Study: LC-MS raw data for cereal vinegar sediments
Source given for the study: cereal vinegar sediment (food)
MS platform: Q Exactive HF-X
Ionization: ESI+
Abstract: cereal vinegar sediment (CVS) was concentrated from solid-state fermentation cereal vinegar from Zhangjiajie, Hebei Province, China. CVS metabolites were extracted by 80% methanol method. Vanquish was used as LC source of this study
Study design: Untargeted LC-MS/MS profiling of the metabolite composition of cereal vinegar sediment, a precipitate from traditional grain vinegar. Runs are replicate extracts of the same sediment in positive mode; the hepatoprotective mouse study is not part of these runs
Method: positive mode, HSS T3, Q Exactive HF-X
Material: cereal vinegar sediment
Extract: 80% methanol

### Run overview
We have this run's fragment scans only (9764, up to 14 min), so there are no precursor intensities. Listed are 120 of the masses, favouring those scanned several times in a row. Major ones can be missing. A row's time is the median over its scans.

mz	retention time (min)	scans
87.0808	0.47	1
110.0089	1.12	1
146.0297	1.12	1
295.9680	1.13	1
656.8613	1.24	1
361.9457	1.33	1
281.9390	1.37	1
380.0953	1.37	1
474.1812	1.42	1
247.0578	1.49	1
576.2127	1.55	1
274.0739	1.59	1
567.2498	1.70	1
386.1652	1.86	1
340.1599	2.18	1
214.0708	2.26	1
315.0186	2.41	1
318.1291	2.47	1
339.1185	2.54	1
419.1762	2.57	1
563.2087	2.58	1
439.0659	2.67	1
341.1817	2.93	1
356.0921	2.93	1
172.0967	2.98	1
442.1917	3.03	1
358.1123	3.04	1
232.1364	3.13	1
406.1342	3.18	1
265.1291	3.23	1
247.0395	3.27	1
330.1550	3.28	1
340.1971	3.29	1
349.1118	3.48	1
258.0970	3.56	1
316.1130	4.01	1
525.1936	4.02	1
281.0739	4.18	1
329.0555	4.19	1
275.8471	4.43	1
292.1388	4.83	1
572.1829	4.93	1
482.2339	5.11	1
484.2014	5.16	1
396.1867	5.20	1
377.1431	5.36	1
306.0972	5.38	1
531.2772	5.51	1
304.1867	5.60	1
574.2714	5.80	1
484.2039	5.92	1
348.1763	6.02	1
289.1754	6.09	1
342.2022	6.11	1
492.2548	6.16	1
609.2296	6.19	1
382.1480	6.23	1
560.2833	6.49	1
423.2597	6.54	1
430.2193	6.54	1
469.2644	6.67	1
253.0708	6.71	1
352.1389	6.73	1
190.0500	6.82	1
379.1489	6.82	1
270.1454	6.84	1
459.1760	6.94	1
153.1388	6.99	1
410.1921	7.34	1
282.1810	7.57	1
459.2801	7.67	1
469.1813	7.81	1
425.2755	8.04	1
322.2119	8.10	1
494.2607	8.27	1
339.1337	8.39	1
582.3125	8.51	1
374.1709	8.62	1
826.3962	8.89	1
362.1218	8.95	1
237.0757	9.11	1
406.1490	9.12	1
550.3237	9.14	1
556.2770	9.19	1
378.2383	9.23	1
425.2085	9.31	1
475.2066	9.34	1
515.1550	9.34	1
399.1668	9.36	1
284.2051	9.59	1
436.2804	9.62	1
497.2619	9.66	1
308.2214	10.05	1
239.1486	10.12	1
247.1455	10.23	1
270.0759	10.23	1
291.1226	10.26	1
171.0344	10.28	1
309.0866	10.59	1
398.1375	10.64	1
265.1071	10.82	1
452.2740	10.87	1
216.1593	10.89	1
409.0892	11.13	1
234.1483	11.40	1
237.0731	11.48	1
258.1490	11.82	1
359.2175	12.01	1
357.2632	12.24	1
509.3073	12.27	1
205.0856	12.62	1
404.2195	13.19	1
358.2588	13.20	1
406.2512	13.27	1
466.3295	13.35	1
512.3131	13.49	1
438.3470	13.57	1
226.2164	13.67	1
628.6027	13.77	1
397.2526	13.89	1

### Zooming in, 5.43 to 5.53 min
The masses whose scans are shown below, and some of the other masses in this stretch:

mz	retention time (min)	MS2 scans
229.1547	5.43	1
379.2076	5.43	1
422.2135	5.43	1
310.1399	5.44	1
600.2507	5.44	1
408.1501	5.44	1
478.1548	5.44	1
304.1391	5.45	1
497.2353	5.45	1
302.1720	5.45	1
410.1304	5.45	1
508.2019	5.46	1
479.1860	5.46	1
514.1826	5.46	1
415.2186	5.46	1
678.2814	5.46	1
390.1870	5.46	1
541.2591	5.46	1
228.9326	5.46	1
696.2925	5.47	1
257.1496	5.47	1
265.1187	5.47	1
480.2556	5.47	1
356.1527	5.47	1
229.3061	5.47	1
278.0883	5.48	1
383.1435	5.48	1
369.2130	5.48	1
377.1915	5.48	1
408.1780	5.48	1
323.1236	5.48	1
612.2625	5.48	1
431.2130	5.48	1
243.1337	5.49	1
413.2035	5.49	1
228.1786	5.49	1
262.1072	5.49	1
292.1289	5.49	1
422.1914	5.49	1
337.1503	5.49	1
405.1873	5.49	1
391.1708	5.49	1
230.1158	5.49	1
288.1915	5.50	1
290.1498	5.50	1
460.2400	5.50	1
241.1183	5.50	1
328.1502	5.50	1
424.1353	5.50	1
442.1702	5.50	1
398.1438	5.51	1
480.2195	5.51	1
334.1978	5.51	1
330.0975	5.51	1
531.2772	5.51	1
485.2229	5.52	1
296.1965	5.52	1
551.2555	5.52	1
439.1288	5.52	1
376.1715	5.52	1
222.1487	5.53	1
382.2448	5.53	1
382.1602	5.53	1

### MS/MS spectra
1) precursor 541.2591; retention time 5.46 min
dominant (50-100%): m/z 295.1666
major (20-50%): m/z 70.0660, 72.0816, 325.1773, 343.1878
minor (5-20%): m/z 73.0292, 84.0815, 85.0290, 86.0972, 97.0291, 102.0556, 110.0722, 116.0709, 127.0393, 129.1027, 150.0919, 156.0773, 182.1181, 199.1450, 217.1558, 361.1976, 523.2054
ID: Precursor loses C6H12O6 to 361.1976, C12H20O10 to 217.1558. Small ions: 156.0773 C6H10N3O2+, 150.0919 C9H12NO+, 129.1027 C6H13N2O+, 127.0393 C6H7O3+, 116.0709 C5H10NO2+, 110.0722 C5H8N3+, 102.0556 C4H8NO2+, 97.0291 C5H5O2+, 86.0972 C5H12N+, 85.0290 C4H5O2+, 84.0815 C5H10N+, 73.0292 C3H5O2+, 72.0816 C4H10N+, 70.0660 C4H8N+.

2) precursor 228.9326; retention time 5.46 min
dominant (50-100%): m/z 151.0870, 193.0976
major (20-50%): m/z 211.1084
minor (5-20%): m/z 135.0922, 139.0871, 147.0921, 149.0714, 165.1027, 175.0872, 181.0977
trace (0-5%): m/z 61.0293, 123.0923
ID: No annotation.

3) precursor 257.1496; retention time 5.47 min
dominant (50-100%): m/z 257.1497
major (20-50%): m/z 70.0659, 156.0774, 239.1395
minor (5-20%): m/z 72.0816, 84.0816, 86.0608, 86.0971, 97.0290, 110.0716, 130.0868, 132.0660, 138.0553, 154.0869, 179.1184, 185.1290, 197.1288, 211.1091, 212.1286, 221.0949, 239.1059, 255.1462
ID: Tentative composition C12H21N2O4+.
Fragment ions:
70.0659 = C4H8N+
72.0816 = C4H10N+
84.0816 = C5H10N+
86.0608 = C4H8NO+
86.0971 = C5H12N+
97.0290 = C5H5O2+
130.0868 = C6H12NO2+
132.0660 = C5H10NO3+
138.0553 = C7H8NO2+
154.0869 = C8H12NO2+
179.1184 = C10H15N2O+ (loss of C2H6O3)
185.1290 = C9H17N2O2+ (loss of C3H4O2)
197.1288 = C10H17N2O2+ (loss of C2H4O2)
211.1091 = C10H15N2O3+ (loss of C2H6O)
212.1286 = C11H18NO3+ (loss of CH3NO)
239.1395 = C12H19N2O3+ (loss of H2O)

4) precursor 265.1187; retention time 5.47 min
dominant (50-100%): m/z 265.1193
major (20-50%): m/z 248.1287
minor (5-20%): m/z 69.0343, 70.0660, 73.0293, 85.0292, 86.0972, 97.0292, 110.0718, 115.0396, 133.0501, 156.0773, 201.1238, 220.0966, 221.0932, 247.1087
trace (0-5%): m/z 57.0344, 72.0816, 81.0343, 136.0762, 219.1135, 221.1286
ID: The ion is C13H17N2O4+.
Fragment ions:
57.0344 = C3H5O+
69.0343 = C4H5O+
70.0660 = C4H8N+
72.0816 = C4H10N+
73.0293 = C3H5O2+
81.0343 = C5H5O+
85.0292 = C4H5O2+
86.0972 = C5H12N+
97.0292 = C5H5O2+
115.0396 = C5H7O3+
133.0501 = C5H9O4+
136.0762 = C8H10NO+
219.1135 = C12H15N2O2+ (loss of CH2O2)
221.0932 = C11H13N2O3+ (loss of C2H4O)
221.1286 = C12H17N2O2+ (loss of CO2)
247.1087 = C13H15N2O3+ (loss of H2O)
265.1193 = precursor

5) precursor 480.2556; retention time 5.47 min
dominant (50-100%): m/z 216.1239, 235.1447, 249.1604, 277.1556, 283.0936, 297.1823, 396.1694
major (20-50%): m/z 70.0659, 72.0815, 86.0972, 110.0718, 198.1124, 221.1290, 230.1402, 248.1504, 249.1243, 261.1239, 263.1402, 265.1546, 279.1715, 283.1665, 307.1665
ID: Small ions: 110.0718 C5H8N3+, 86.0972 C5H12N+, 72.0815 C4H10N+, 70.0659 C4H8N+.

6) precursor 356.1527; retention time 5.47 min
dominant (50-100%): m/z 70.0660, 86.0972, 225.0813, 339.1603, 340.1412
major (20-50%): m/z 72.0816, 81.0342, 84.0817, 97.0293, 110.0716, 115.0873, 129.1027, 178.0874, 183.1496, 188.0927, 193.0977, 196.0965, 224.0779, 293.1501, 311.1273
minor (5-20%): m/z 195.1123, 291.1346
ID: Small ions: 129.1027 C6H13N2O+, 115.0873 C5H11N2O+, 110.0716 C5H8N3+, 97.0293 C5H5O2+, 86.0972 C5H12N+, 84.0817 C5H10N+, 81.0342 C5H5O+, 72.0816 C4H10N+, 70.0660 C4H8N+.

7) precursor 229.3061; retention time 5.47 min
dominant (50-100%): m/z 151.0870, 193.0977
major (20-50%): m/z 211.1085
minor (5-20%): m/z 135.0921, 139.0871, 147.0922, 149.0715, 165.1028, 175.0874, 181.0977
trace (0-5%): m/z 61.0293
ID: No confident match or formula.

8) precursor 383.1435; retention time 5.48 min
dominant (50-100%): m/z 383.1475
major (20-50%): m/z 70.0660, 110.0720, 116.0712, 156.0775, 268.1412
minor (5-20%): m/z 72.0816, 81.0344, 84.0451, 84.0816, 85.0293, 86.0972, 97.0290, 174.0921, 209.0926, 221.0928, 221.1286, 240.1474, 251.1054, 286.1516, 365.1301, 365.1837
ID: Precursor loses C6H10O5 to 221.0928. Small ions: 156.0775 C6H10N3O2+, 116.0712 C5H10NO2+, 110.0720 C5H8N3+, 97.0290 C5H5O2+, 86.0972 C5H12N+, 85.0293 C4H5O2+, 84.0816 C5H10N+, 84.0451 C4H6NO+, 81.0344 C5H5O+, 72.0816 C4H10N+, 70.0660 C4H8N+.

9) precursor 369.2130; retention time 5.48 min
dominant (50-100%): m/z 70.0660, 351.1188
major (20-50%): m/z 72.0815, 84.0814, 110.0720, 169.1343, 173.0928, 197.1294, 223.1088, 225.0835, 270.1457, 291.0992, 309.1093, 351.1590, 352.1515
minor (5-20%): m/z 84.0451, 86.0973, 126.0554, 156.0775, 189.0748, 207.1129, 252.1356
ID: Likely formula C17H28N4O5 ([M+H]+, ion C17H29N4O5+).
Ranked candidates for C17H28N4O5 [M+H]+:
Pro-Val-Gly-Pro, CC(C)C(NC(=O)C1CCCN1)C(=O)NCC(=O)N1CCCC1C(=O)O 13%
CC(C)C(N)C(=O)N1CCCC1C(=O)N1CCCC1C(=O)NCC(=O)O (in silico) 9%
CC(C)C(N)C(=O)N1CCCC1C(=O)NCC(=O)N1CCCC1C(=O)O (in silico) 4%
not listed 74%
Fragment ions:
70.0660 = C4H8N+
72.0815 = C4H10N+
84.0451 = C4H6NO+
84.0814 = C5H10N+
86.0973 = C5H12N+
110.0720 = C5H8N3+
126.0554 = C6H8NO2+
156.0775 = C6H10N3O2+
169.1343 = C9H17N2O+
173.0928 = C7H13N2O3+
197.1294 = C10H17N2O2+
207.1129 = C11H15N2O2+
223.1088 = C11H15N2O3+
252.1356 = C12H18N3O3+
270.1457 = C12H20N3O4+ (loss of C5H9NO)

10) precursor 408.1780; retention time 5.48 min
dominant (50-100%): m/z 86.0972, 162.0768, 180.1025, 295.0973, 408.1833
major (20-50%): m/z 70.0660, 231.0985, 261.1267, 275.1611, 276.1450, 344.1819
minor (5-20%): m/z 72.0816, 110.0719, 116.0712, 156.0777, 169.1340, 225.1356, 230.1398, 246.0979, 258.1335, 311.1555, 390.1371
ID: Small ions: 169.1340 C9H17N2O+, 162.0768 C6H12NO4+, 156.0777 C6H10N3O2+, 116.0712 C5H10NO2+, 110.0719 C5H8N3+, 86.0972 C5H12N+, 72.0816 C4H10N+, 70.0660 C4H8N+.

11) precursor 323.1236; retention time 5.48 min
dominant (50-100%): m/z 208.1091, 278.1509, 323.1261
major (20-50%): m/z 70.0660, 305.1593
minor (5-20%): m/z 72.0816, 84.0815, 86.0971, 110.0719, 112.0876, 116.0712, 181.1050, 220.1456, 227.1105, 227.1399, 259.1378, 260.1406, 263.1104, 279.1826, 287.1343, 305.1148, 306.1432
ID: Tentative composition C15H19N2O6+. A better scan would help confirm this.

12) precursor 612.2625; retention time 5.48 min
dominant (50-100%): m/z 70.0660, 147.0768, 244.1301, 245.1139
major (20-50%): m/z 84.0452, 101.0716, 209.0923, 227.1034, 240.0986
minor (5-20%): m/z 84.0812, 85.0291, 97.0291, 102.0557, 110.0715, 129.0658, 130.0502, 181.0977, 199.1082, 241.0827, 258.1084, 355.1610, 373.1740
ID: Tentative composition C25H38N7O11+.
Fragment ions:
70.0660 = C4H8N+
84.0452 = C4H6NO+
84.0812 = C5H10N+
85.0291 = C4H5O2+
97.0291 = C5H5O2+
101.0716 = C4H9N2O+
102.0557 = C4H8NO2+
110.0715 = C5H8N3+
129.0658 = C5H9N2O2+
130.0502 = C5H8NO3+
147.0768 = C5H11N2O3+
181.0977 = C9H13N2O2+
199.1082 = C9H15N2O3+
209.0923 = C10H13N2O3+
227.1034 = C10H15N2O4+
240.0986 = C10H14N3O4+
241.0827 = C10H13N2O5+
244.1301 = C10H18N3O4+
245.1139 = C10H17N2O5+
258.1084 = C8H14N6O4+•
355.1610 = C14H27O10+
373.1740 = C15H25N4O7+

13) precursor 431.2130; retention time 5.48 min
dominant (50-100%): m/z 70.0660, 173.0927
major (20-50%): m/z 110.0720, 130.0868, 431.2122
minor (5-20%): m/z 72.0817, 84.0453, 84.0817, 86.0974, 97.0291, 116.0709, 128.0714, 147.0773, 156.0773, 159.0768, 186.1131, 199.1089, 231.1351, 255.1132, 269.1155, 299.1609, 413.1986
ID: Candidate ion formulas, none certain: C18H31N4O8+, score 0.55. The first would be C18H30N4O8 as [M+H]+. If C18H31N4O8+: peaks explained: 299.1609 C14H23N2O5+, 255.1132 C15H15N2O2+, 231.1351 C10H19N2O4+, 199.1089 C9H15N2O3+, 186.1131 C9H16NO3+, 173.0927 C7H13N2O3+, 159.0768 C6H11N2O3+, 156.0773 C6H10N3O2+, 147.0773 C5H11N2O3+, 130.0868 C6H12NO2+, 128.0714 C6H10NO2+, 116.0709 C5H10NO2+, 110.0720 C5H8N3+, 97.0291 C5H5O2+, 86.0974 C5H12N+, 84.0817 C5H10N+, 84.0453 C4H6NO+, 72.0817 C4H10N+, 70.0660 C4H8N+.

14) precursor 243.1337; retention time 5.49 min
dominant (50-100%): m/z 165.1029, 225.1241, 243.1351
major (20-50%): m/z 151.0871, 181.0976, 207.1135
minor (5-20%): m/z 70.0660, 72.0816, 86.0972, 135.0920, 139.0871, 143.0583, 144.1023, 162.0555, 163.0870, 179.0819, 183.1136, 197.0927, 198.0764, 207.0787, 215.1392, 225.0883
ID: The ion is C11H19N2O4+.
Fragment ions:
70.0660 = C4H8N+
72.0816 = C4H10N+
86.0972 = C5H12N+
135.0920 = C8H11N2+
139.0871 = C7H11N2O+
144.1023 = C7H14NO2+ (loss of C4H5NO2)
151.0871 = C8H11N2O+ (loss of C3H8O3)
162.0555 = C9H8NO2+
163.0870 = C9H11N2O+
165.1029 = C9H13N2O+ (loss of C2H6O3)
179.0819 = C9H11N2O2+
181.0976 = C9H13N2O2+ (loss of C2H6O2)
183.1136 = C9H15N2O2+ (loss of C2H4O2)
197.0927 = C9H13N2O3+ (loss of C2H6O)
198.0764 = C9H12NO4+ (loss of C2H7N)
207.1135 = C11H15N2O2+ (loss of 2 H2O)
215.1392 = C10H19N2O3+ (loss of CO)
225.1241 = C11H17N2O3+ (loss of H2O)
243.1351 = precursor

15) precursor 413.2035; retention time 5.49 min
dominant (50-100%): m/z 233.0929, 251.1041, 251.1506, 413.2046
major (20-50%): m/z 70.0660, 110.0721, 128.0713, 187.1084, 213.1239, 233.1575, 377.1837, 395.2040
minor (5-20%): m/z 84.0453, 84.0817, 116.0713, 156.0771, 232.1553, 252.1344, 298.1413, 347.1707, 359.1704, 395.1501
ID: Precursor loses 2 H2O to 377.1837. Small ions: 156.0771 C6H10N3O2+, 128.0713 C6H10NO2+, 116.0713 C5H10NO2+, 110.0721 C5H8N3+, 84.0817 C5H10N+, 84.0453 C4H6NO+, 70.0660 C4H8N+.

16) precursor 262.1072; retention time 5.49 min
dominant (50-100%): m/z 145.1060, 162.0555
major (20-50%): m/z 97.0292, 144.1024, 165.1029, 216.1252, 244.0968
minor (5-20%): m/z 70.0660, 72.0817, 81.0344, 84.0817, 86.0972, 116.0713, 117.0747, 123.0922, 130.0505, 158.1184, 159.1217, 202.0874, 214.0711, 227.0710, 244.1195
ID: Precursor loses H2O to 244.0968, H2O + NH3 to 227.0710, C2H4O2 to 202.0874. Small ions: 158.1184 C8H16NO2+, 144.1024 C7H14NO2+, 130.0505 C5H8NO3+, 123.0922 C7H11N2+, 116.0713 C5H10NO2+, 97.0292 C5H5O2+, 86.0972 C5H12N+, 84.0817 C5H10N+, 81.0344 C5H5O+, 70.0660 C4H8N+.

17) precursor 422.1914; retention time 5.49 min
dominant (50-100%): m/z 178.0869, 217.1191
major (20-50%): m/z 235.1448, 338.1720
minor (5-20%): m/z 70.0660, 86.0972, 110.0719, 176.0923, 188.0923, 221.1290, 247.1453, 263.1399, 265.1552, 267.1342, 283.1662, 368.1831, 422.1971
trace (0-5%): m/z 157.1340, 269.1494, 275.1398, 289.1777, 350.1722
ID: Tentative composition C20H28N3O7+. A better scan would help confirm this.
Fragment ions:
70.0660 = C4H8N+
86.0972 = C5H12N+
110.0719 = C5H8N3+
157.1340 = C8H17N2O+
176.0923 = C7H14NO4+
178.0869 = C10H12NO2+
188.0923 = C8H14NO4+
217.1191 = C9H17N2O4+
221.1290 = C12H17N2O2+
235.1448 = C13H19N2O2+
247.1453 = C14H19N2O2+
263.1399 = C14H19N2O3+
265.1552 = C14H21N2O3+
267.1342 = C13H19N2O4+
275.1398 = C15H19N2O3+
283.1662 = C14H23N2O4+
338.1720 = C16H24N3O5+ (loss of C4H4O2)
350.1722 = C17H24N3O5+ (loss of C3H4O2)
368.1831 = C17H26N3O6+ (loss of C3H2O)
422.1971 = precursor

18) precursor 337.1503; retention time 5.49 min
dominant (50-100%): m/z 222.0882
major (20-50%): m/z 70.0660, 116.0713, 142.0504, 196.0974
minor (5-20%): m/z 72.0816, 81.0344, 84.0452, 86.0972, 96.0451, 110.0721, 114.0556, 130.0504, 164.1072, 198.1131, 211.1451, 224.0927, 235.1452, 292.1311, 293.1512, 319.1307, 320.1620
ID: Precursor loses CH3NO to 292.1311. Small ions: 142.0504 C6H8NO3+, 130.0504 C5H8NO3+, 116.0713 C5H10NO2+, 114.0556 C5H8NO2+, 110.0721 C5H8N3+, 96.0451 C5H6NO+, 86.0972 C5H12N+, 84.0452 C4H6NO+, 81.0344 C5H5O+, 72.0816 C4H10N+, 70.0660 C4H8N+. Candidate ion formulas, none certain: C15H21N4O5+, score 0.49.

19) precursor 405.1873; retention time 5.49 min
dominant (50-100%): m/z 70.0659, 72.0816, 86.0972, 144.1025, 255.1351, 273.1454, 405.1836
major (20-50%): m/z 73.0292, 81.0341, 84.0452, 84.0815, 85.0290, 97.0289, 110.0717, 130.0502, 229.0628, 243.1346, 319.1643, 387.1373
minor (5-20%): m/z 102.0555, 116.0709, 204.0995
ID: Precursor loses C5H8O4 to 273.1454. Small ions: 144.1025 C7H14NO2+, 130.0502 C5H8NO3+, 116.0709 C5H10NO2+, 110.0717 C5H8N3+, 102.0555 C4H8NO2+, 97.0289 C5H5O2+, 86.0972 C5H12N+, 85.0290 C4H5O2+, 84.0815 C5H10N+, 84.0452 C4H6NO+, 81.0341 C5H5O+, 73.0292 C3H5O2+, 72.0816 C4H10N+, 70.0659 C4H8N+. Candidate ion formulas, none certain: C17H29N2O9+, score 0.30.

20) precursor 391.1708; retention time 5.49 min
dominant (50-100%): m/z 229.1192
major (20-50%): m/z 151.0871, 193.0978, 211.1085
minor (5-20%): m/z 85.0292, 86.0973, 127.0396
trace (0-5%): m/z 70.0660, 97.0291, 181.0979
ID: Likely formula C16H26N2O9 ([M+H]+, ion C16H27N2O9+).
Fragment ions:
70.0660 = C4H8N+
85.0292 = C4H5O2+
86.0973 = C5H12N+
97.0291 = C5H5O2+
127.0396 = C6H7O3+
151.0871 = C8H11N2O+
181.0979 = C9H13N2O2+
193.0978 = C10H13N2O2+
211.1085 = C10H15N2O3+
229.1192 = C10H17N2O4+

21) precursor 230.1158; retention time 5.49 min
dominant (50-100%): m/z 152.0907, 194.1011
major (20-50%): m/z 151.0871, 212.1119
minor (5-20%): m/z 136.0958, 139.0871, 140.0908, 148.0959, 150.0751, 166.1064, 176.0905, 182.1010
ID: Small ions: 151.0871 C8H11N2O+, 139.0871 C7H11N2O+.

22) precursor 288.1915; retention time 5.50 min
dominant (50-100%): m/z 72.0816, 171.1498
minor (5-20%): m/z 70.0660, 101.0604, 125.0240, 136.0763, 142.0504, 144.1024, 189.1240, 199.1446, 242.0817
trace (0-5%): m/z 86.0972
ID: Likely formula C13H25N3O4 ([M+H]+, ion C13H26N3O4+).
Fragment ions:
70.0660 = C4H8N+
72.0816 = C4H10N+
86.0972 = C5H12N+
101.0604 = C5H9O2+
125.0240 = C6H5O3+
136.0763 = C8H10NO+
142.0504 = C6H8NO3+
144.1024 = C7H14NO2+
171.1498 = C9H19N2O+
189.1240 = C8H17N2O3+ (loss of C5H9NO)
199.1446 = C10H19N2O2+ (loss of C3H7NO2)

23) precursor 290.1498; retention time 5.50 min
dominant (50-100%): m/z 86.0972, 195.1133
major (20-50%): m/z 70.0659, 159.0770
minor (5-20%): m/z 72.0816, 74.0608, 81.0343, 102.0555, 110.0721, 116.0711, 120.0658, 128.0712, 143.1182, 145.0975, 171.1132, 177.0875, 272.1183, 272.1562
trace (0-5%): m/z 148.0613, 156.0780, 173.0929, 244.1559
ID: Likely formula C15H19N3O3 ([M+H]+, ion C15H20N3O3+).
Fragment ions:
70.0659 = C4H8N+
72.0816 = C4H10N+
74.0608 = C3H8NO+
81.0343 = C5H5O+
86.0972 = C5H12N+
102.0555 = C4H8NO2+
110.0721 = C5H8N3+
116.0711 = C5H10NO2+
120.0658 = C4H10NO3+
128.0712 = C6H10NO2+
143.1182 = C7H15N2O+
145.0975 = C6H13N2O2+
156.0780 = C6H10N3O2+
159.0770 = C6H11N2O3+
171.1132 = C8H15N2O2+
173.0929 = C7H13N2O3+
195.1133 = C10H15N2O2+ (loss of C5H5NO)

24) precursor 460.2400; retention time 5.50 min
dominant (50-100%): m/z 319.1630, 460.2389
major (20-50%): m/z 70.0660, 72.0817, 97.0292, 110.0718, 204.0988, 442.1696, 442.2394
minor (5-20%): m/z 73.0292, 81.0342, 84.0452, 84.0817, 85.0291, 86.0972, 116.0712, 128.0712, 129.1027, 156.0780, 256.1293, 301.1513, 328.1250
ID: Small ions: 129.1027 C6H13N2O+, 128.0712 C6H10NO2+, 116.0712 C5H10NO2+, 110.0718 C5H8N3+, 97.0292 C5H5O2+, 86.0972 C5H12N+, 85.0291 C4H5O2+, 84.0817 C5H10N+, 84.0452 C4H6NO+, 81.0342 C5H5O+, 73.0292 C3H5O2+, 70.0660 C4H8N+.

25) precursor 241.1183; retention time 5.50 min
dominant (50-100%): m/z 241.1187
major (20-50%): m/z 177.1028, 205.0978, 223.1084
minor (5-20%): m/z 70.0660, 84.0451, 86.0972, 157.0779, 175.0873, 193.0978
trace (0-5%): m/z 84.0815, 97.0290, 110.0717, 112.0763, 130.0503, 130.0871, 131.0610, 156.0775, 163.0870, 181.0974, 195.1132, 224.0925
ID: The ion is C11H17N2O4+.
Fragment ions:
70.0660 = C4H8N+
84.0451 = C4H6NO+
84.0815 = C5H10N+
86.0972 = C5H12N+
97.0290 = C5H5O2+
112.0763 = C6H10NO+
130.0503 = C5H8NO3+
130.0871 = C6H12NO2+
131.0610 = C8H7N2+
163.0870 = C9H11N2O+ (loss of C2H6O3)
175.0873 = C10H11N2O+
177.1028 = C10H13N2O+ (loss of CH2O2 + H2O)
181.0974 = C9H13N2O2+ (loss of C2H4O2)
193.0978 = C10H13N2O2+ (loss of CH4O2)
195.1132 = C10H15N2O2+ (loss of CH2O2)
205.0978 = C11H13N2O2+ (loss of 2 H2O)
223.1084 = C11H15N2O3+ (loss of H2O)
224.0925 = C11H14NO4+ (loss of NH3)
241.1187 = precursor

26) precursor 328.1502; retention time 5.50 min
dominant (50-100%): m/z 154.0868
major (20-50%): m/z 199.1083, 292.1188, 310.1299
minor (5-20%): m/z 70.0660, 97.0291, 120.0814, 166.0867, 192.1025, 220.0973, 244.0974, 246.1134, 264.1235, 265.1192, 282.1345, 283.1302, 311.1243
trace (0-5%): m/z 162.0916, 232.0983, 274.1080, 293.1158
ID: Likely formula C14H21N3O6 ([M+H]+, ion C14H22N3O6+).
Fragment ions:
70.0660 = C4H8N+
97.0291 = C5H5O2+
120.0814 = C8H10N+
154.0868 = C8H12NO2+
162.0916 = C10H12NO+
166.0867 = C9H12NO2+
192.1025 = C11H14NO2+
199.1083 = C9H15N2O3+
220.0973 = C12H14NO3+
232.0983 = C13H14NO3+
265.1192 = C13H17N2O4+ (loss of CH5NO2)
283.1302 = C13H19N2O5+ (loss of CH3NO)
311.1243 = C14H19N2O6+ (loss of NH3)

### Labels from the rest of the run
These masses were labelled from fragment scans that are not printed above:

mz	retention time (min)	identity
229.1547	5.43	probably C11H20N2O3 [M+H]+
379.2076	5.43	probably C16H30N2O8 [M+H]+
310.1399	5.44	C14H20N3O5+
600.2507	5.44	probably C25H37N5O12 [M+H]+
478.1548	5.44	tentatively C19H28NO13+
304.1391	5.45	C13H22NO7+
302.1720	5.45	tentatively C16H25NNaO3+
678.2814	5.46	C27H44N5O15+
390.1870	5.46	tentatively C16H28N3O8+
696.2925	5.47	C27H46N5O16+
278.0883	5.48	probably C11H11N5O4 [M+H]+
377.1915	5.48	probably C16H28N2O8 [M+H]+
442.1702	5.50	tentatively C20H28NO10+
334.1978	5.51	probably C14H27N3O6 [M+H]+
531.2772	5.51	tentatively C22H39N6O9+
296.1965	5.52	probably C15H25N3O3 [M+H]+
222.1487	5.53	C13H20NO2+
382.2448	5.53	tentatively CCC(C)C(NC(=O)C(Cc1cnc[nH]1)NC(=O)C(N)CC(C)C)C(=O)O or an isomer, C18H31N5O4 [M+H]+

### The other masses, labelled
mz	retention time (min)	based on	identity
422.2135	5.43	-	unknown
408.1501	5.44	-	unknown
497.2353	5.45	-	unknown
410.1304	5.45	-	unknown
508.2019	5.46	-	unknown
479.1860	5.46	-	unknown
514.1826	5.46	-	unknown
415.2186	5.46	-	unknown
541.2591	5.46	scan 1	unknown
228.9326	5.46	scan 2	unknown
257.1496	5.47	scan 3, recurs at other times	tentatively C12H21N2O4+ (perhaps background, or a peak's tail)
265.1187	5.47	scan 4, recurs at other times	C13H17N2O4+ (perhaps background, or a peak's tail)
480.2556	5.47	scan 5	unknown
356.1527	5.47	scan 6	unknown
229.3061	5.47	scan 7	unknown
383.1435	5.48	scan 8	unknown
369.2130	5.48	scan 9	probably C17H28N4O5 [M+H]+
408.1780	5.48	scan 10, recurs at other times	unknown (perhaps background, or a peak's tail)
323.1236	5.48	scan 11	tentatively C15H19N2O6+
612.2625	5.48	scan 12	tentatively C25H38N7O11+
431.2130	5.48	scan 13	unknown
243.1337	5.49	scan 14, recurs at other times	C11H19N2O4+ (perhaps background, or a peak's tail)
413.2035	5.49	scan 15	unknown
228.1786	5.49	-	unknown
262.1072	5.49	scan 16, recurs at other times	unknown (perhaps background, or a peak's tail)
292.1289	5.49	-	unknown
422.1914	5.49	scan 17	tentatively C20H28N3O7+
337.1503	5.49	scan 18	unknown
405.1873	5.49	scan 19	unknown
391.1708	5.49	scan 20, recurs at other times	probably C16H26N2O9 [M+H]+ (perhaps background, or a peak's tail)
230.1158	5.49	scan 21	unknown
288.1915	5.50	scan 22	probably C13H25N3O4 [M+H]+
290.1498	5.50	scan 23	probably C15H19N3O3 [M+H]+
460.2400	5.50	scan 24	unknown
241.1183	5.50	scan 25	C11H17N2O4+
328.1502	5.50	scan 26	probably C14H21N3O6 [M+H]+
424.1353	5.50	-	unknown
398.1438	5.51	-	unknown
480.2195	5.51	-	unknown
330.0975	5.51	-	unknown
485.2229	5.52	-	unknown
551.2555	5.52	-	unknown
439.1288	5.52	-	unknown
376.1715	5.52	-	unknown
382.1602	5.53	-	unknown